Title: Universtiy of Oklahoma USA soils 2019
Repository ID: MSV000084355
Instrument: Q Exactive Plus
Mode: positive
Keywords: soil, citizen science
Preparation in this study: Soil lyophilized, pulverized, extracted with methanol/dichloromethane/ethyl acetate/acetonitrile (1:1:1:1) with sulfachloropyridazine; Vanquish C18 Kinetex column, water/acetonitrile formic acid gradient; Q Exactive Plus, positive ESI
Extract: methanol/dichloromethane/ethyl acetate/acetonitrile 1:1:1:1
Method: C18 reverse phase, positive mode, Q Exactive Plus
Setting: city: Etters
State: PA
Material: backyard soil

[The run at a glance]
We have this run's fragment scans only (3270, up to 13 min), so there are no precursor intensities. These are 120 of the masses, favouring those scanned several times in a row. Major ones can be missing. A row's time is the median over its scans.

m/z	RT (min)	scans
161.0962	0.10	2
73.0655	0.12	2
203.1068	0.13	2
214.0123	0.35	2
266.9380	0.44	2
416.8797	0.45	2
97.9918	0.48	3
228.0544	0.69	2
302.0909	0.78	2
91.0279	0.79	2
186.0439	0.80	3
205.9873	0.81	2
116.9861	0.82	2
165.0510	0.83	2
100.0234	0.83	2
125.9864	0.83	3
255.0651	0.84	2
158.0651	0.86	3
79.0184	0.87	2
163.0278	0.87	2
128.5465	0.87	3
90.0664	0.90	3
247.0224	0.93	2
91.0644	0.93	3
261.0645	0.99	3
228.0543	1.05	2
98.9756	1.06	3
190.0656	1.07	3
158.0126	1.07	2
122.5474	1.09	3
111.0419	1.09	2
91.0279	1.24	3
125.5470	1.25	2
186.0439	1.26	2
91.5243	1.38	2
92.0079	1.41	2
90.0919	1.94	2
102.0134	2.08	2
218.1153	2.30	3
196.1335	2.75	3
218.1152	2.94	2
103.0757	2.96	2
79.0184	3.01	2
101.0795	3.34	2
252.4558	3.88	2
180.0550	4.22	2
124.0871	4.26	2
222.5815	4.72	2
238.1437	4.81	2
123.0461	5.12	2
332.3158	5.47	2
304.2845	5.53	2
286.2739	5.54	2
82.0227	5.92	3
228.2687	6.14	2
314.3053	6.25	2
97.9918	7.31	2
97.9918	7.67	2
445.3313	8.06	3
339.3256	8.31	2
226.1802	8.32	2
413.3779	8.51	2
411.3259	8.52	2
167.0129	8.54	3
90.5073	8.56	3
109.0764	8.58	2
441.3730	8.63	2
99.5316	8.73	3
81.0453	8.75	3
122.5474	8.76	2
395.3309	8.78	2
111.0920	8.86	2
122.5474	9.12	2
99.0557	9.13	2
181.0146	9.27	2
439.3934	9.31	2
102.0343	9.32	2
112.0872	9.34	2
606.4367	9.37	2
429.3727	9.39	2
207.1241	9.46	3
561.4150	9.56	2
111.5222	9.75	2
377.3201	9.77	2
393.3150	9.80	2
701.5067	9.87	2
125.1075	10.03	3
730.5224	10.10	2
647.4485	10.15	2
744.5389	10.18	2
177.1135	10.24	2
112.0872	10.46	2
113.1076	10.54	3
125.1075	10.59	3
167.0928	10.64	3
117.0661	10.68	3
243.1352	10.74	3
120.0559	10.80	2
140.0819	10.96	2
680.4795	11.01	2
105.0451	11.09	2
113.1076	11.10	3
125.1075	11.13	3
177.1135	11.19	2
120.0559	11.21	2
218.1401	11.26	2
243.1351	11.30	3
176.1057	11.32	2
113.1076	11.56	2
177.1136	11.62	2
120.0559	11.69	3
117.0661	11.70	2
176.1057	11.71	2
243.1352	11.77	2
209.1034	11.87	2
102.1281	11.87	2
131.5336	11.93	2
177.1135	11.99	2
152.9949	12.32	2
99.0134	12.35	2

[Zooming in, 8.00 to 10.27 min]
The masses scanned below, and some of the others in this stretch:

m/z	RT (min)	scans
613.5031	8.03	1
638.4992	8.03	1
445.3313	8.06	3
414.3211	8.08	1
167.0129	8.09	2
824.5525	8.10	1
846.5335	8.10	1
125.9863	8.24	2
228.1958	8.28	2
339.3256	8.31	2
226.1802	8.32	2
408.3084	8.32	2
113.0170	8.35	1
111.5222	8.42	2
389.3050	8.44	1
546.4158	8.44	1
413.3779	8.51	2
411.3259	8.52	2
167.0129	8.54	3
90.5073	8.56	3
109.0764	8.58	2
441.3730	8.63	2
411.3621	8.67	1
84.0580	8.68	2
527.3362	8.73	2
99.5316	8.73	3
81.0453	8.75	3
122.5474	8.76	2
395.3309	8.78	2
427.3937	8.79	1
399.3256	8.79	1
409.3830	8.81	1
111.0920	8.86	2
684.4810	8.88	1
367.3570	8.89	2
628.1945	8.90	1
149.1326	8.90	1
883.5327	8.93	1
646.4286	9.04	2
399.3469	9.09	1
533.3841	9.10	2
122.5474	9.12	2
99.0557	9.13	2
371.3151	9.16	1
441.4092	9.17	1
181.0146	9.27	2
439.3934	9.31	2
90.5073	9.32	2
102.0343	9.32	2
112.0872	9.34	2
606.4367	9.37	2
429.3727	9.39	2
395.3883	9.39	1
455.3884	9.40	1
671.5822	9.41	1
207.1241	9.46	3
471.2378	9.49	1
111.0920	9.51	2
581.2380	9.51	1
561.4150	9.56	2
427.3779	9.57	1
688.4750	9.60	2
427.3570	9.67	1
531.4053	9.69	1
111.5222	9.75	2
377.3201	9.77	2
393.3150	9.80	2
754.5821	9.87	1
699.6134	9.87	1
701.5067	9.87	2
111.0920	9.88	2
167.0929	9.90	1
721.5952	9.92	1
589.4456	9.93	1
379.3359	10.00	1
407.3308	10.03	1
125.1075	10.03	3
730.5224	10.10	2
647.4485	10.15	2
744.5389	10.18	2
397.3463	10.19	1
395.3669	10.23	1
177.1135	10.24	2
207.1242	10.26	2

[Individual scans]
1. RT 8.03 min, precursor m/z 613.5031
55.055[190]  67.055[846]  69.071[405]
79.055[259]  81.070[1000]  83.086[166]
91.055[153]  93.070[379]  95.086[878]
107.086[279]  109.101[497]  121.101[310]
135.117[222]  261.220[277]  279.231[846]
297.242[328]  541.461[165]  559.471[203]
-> Neutral losses: 3 H2O to 559.471. Best ion formula, uncertain: C36H69O7+.

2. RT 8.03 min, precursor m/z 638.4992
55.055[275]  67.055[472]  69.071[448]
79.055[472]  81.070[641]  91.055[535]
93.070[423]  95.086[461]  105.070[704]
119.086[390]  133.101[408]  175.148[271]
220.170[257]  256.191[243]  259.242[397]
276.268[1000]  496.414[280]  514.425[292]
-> Best ion formula, uncertain: C37H68NO7+.

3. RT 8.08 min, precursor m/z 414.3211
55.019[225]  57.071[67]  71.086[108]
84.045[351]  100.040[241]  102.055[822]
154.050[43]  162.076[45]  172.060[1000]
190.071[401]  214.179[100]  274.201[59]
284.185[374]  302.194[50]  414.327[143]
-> Peaks explained: 284.185 C15H26NO4+, 190.071 C7H12NO5+, 172.060 C7H10NO4+, 102.055 C4H8NO2+. Ion C23H44NO5+, likely [M+H]+ of C23H43NO5; structure open.

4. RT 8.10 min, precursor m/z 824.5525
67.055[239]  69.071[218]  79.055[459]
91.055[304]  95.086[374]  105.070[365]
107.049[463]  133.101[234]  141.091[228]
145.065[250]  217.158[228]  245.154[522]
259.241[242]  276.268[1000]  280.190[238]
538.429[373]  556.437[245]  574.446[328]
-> Best ion formula, uncertain: C45H78NO12+.

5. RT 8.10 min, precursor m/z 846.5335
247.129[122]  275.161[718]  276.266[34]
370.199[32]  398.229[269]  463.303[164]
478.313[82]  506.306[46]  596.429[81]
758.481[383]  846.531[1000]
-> Best ion formula, uncertain: C45H77NNaO12+. This ion alone may not settle the call.

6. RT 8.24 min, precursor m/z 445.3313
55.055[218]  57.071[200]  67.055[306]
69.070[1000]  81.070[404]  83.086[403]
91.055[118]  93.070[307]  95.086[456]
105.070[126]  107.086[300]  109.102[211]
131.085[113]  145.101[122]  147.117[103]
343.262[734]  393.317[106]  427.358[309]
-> Ion C28H45O4+, likely [M+H]+ of C28H44O4; structure open.

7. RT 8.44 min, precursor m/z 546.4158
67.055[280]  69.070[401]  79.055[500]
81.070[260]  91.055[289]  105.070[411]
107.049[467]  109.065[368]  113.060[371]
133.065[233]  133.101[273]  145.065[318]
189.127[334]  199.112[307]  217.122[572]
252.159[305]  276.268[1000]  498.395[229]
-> Ion C33H56NO5+, likely [M+H]+ of C33H55NO5; structure open.

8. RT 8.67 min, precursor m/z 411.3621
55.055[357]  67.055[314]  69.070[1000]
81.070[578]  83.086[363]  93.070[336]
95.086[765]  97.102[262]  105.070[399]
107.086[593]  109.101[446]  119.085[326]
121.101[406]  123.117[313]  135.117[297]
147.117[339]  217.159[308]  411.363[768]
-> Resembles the [M+H-H2O]+ spectrum of Dipterocarpol (CC(C)=CCCC(C)(O)C1CCC2(C)C1CCC1C3(C)CCC(=O)C(C)(C)C3CCC12C, m/z 425.3778); the precursor differs by -CH2. Ion formula C29H47O+. The link is tentative.

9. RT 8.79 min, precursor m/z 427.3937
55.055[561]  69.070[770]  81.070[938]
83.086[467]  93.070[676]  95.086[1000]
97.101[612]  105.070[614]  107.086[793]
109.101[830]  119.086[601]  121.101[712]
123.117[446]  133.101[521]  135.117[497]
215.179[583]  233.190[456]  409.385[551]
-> [M+H]+ of C30H50O. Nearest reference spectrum 3-Epilupeol, C=C(C)C1CCC2(C)CCC3(C)C(CCC4C5(C)CCC(O)C(C)(C)C5CCC43C)C12; the fit is partial, so an isomer is as likely. The isomer lanosterol (CC(C)=CCCC(C)C1CCC2(C)C3=C(CCC12C)C1(C)CCC(O)C(C)(C)C1CC3) fits about as well.

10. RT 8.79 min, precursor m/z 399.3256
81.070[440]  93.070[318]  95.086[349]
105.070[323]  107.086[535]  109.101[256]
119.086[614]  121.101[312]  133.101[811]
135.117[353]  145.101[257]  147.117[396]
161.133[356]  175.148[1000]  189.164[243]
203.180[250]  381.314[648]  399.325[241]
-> Assigned product ions: 175.148 C13H19+, 133.101 C10H13+. Best ion formula, uncertain: C27H43O2+.

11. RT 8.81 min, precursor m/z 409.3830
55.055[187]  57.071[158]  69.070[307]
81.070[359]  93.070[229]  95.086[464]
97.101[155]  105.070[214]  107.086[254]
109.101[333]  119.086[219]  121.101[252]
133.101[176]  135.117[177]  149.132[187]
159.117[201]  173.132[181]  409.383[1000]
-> Appears at about the same time as scan 9, and together they fit one molecule, C30H50O, as [M+H]+ there and [M+H-H2O]+ here. The ion is then C30H49+.

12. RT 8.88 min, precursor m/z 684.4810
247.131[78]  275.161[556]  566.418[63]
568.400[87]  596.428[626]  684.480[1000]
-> Candidate ion formulas, none certain: C39H67NNaO7+ 0.11. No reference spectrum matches.

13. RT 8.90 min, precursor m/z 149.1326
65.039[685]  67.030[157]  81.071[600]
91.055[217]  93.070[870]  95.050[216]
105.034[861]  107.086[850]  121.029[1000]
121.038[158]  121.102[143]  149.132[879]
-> Neutral losses: C2H4 to 121.102, C3H6 to 107.086, C4H8 to 93.070, C5H8 to 81.071. Fragments: 107.086 C8H11+, 93.070 C7H9+, 65.039 C5H5+. The ion is C11H17+. Possibly formed in the source.

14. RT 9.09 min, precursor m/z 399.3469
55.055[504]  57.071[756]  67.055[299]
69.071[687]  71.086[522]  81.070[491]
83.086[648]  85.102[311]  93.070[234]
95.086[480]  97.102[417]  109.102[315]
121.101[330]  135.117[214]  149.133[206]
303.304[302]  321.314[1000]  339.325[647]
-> Neutral losses: C2H4O2 to 339.325. Ion C24H47O4+, likely [M+H]+ of C24H46O4; structure open.
Structure candidates for C24H46O4 [M+H]+, most likely first:
Dilauroyl peroxide, CCCCCCCCCCCC(=O)OOC(=O)CCCCCCCCCCC (0.07)
CCCCCCCCCCCCCCCCC(C)(O)CC1(C)OC(=O)CC1O (0.04)
something else (0.89)

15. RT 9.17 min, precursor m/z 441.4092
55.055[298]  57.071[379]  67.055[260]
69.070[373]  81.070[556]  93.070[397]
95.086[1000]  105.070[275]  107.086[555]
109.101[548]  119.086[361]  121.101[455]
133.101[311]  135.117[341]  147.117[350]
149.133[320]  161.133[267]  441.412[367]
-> Ion C31H53O+, likely [M+H]+ of C31H52O; structure open.
Structure candidates for C31H52O [M+H]+, most likely first:
24-methylenecycloartanol, C=C(CCC(C)C1CCC2(C)C3CCC4C(C)(C)C(O)CCC45CC35CCC12C)C(C)C (0.10)
Eburicol, C=C(CCC(C)C1CCC2(C)C3=C(CCC12C)C1(C)CCC(O)C(C)(C)C1CC3)C(C)C (0.06)
something else (0.84)

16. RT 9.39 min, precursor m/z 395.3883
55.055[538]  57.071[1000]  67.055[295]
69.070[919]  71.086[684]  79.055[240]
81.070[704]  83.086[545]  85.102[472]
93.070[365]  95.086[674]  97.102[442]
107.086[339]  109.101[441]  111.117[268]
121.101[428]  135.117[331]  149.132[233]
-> The ion is C26H51O2+.

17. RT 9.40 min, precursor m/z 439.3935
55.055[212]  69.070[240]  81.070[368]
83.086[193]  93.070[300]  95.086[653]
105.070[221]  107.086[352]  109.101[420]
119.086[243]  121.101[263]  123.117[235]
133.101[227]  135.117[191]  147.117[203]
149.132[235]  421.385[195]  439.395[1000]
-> Fragments: 109.101 C8H13+, 95.086 C7H11+. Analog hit: Dipterocarpol | CC(C)=CCCC(C)(O)C1CCC2(C)C1CCC1C3(C)CCC(=O)C(C)(C)C3CCC12C | [M+H-H2O]+ | delta +14.0157 | +CH2. That gives C31H51O+. Likely change: one more CH2 (methylated form or homolog). The scaffold is a hypothesis.

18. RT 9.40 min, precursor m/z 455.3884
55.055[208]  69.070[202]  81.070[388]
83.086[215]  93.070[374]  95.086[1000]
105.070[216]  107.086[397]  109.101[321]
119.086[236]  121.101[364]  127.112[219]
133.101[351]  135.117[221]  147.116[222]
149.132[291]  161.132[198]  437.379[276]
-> The ion is C31H51O2+. Class: Prenol lipids.

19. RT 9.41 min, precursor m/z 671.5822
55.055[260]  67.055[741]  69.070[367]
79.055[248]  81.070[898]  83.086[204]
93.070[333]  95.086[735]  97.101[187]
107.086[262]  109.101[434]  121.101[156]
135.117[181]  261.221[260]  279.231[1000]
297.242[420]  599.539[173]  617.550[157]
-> Assigned ions: 297.242 C18H33O3+, 279.231 C18H31O2+, 109.101 C8H13+, 95.086 C7H11+, 81.070 C6H9+, 67.055 C5H7+. Best formula C40H78O7 as [M+H]+; not identified further.

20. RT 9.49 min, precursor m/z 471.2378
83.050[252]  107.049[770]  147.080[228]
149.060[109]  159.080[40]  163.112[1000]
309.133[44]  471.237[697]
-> Fragment formulas: 309.133 C16H21O6+, 163.112 C11H15O+, 149.060 C9H9O2+, 147.080 C10H11O+, 107.049 C7H7O+, 83.050 C5H7O+. The ion is C27H35O7+.

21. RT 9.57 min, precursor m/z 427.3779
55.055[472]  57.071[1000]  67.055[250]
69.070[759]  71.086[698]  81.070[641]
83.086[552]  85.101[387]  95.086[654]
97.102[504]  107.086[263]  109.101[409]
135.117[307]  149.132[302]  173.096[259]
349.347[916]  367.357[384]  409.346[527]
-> Neutral losses: C2H4O2 to 367.357. A weak lead: MG 23:0;O, C26H52O5, [M+H-H2O]+.

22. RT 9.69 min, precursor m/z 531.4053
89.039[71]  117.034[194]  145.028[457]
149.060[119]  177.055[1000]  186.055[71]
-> Peaks explained: 177.055 C10H9O3+, 145.028 C9H5O2+. Best ion formula, uncertain: C33H55O5+.

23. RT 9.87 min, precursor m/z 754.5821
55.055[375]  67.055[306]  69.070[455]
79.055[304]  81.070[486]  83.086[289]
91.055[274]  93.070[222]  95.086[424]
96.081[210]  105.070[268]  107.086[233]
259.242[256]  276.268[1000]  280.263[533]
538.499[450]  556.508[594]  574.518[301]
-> Neutral losses: C6H12O6 to 574.518. Fragments: 280.263 C18H34NO+, 276.268 C19H34N+. Ion C43H80NO9+, likely [M+H]+ of C43H79NO9; structure open.

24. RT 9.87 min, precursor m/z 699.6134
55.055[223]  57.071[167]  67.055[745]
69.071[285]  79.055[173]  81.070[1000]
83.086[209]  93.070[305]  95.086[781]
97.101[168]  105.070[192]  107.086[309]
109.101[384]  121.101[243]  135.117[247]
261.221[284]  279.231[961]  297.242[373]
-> Candidate ion formulas, none certain: C42H83O7+ 0.89. If right, neutral C42H82O7, [M+H]+. If C42H83O7+: fragment formulas: 279.231 C18H31O2+, 95.086 C7H11+, 81.070 C6H9+. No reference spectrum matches.

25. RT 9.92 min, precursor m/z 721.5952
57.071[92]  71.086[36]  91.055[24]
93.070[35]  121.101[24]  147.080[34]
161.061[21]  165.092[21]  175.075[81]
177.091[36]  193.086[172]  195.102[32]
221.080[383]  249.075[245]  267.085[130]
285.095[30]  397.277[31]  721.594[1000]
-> Low-mass fragments fit 121.101 C9H13+, 93.070 C7H9+, 91.055 C7H7+, 71.086 C5H11+, 57.071 C4H9+. Candidate ion formulas, none certain: C42H82NaO7+ 0.17. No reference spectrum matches.

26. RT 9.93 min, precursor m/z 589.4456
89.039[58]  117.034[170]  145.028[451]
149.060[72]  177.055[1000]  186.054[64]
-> Assigned ions: 177.055 C10H9O3+, 149.060 C9H9O2+, 145.028 C9H5O2+, 117.034 C8H5O+. The ion is C36H61O6+.

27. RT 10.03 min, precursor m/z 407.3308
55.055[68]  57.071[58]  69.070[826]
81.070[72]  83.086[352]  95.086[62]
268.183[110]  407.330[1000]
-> Best ion formula, uncertain: C29H43O+.

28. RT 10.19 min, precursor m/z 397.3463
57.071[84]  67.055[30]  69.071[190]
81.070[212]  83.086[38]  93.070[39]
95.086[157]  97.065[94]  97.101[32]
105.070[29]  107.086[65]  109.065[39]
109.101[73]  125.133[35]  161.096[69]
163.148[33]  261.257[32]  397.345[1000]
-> Assigned ions: 109.101 C8H13+, 97.065 C6H9O+, 95.086 C7H11+, 81.070 C6H9+, 69.071 C5H9+, 57.071 C4H9+. The ion is C28H45O+.

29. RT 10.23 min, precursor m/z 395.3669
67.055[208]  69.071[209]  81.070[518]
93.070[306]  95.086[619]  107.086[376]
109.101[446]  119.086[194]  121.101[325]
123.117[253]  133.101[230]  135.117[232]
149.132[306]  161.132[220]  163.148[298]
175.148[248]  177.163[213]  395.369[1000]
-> Ion C29H47+, likely [M+H-2H2O]+ of C29H50O2; structure open.

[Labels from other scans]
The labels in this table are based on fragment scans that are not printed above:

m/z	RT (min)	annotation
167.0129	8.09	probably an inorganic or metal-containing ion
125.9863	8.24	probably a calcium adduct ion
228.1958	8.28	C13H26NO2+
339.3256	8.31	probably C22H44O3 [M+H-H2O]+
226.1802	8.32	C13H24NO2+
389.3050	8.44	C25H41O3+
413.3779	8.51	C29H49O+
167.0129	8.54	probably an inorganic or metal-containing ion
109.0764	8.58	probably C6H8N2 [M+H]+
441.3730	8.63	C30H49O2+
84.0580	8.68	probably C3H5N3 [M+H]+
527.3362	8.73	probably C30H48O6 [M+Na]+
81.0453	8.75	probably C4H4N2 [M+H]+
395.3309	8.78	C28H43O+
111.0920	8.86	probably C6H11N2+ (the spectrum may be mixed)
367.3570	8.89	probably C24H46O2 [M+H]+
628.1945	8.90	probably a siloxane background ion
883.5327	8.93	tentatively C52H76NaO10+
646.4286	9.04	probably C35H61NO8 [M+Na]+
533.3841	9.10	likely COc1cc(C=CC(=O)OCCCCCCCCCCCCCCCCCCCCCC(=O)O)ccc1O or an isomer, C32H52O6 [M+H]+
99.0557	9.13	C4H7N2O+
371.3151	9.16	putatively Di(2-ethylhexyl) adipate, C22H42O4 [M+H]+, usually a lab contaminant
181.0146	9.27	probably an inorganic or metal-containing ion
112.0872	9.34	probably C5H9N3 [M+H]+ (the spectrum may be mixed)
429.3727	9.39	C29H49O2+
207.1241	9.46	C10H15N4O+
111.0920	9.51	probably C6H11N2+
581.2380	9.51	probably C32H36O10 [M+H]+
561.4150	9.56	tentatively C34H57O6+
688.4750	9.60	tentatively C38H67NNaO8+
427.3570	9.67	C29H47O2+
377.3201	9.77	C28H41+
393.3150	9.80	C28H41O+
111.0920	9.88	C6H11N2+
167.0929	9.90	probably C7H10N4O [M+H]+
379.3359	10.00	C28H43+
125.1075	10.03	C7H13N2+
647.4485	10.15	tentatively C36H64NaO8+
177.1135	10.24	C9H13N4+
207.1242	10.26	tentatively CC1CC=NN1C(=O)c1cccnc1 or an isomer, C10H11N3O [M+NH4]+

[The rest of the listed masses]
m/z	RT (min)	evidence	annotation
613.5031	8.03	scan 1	tentatively C36H69O7+
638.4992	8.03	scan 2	tentatively C37H68NO7+
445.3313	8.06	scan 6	probably C28H44O4 [M+H]+
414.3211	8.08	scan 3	probably C23H43NO5 [M+H]+
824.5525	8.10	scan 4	tentatively C45H78NO12+
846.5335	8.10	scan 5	tentatively C45H77NNaO12+
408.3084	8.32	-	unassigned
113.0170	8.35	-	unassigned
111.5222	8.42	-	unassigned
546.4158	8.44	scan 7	probably C33H55NO5 [M+H]+
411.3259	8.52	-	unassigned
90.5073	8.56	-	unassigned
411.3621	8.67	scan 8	C29H47O+
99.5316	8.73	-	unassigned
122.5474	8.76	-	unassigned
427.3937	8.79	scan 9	tentatively 3-Epilupeol or an isomer, C30H50O [M+H]+
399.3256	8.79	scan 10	tentatively C27H43O2+
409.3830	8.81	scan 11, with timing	probably [M+H-H2O]+ of the molecule that gives 427.3937 (tentatively 3-Epilupeol or an isomer)
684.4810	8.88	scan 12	unassigned
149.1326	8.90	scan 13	C11H17+
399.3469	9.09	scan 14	probably C24H46O4 [M+H]+
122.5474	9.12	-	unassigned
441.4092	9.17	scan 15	probably C31H52O [M+H]+
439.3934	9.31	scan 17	C31H51O+
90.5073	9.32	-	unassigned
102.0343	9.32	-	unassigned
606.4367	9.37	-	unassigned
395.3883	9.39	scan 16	C26H51O2+
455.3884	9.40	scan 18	C31H51O2+
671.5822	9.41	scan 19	probably C40H78O7 [M+H]+
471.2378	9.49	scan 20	C27H35O7+
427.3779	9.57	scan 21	tentatively MG 23:0;O, C26H52O5 [M+H-H2O]+
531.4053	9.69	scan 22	tentatively C33H55O5+
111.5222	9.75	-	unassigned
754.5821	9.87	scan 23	probably C43H79NO9 [M+H]+
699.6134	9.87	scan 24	unassigned
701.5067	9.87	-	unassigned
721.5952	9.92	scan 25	unassigned
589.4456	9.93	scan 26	C36H61O6+
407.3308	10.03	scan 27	tentatively C29H43O+
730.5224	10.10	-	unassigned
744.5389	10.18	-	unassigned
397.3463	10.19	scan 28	C28H45O+
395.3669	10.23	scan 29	probably C29H50O2 [M+H-2H2O]+

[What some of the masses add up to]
- At 8.79 min, 2 masses probably come from one molecule, tentatively 3-Epilupeol or an isomer (C30H50O): 427.3937 [M+H]+ and 409.3830 [M+H-H2O]+.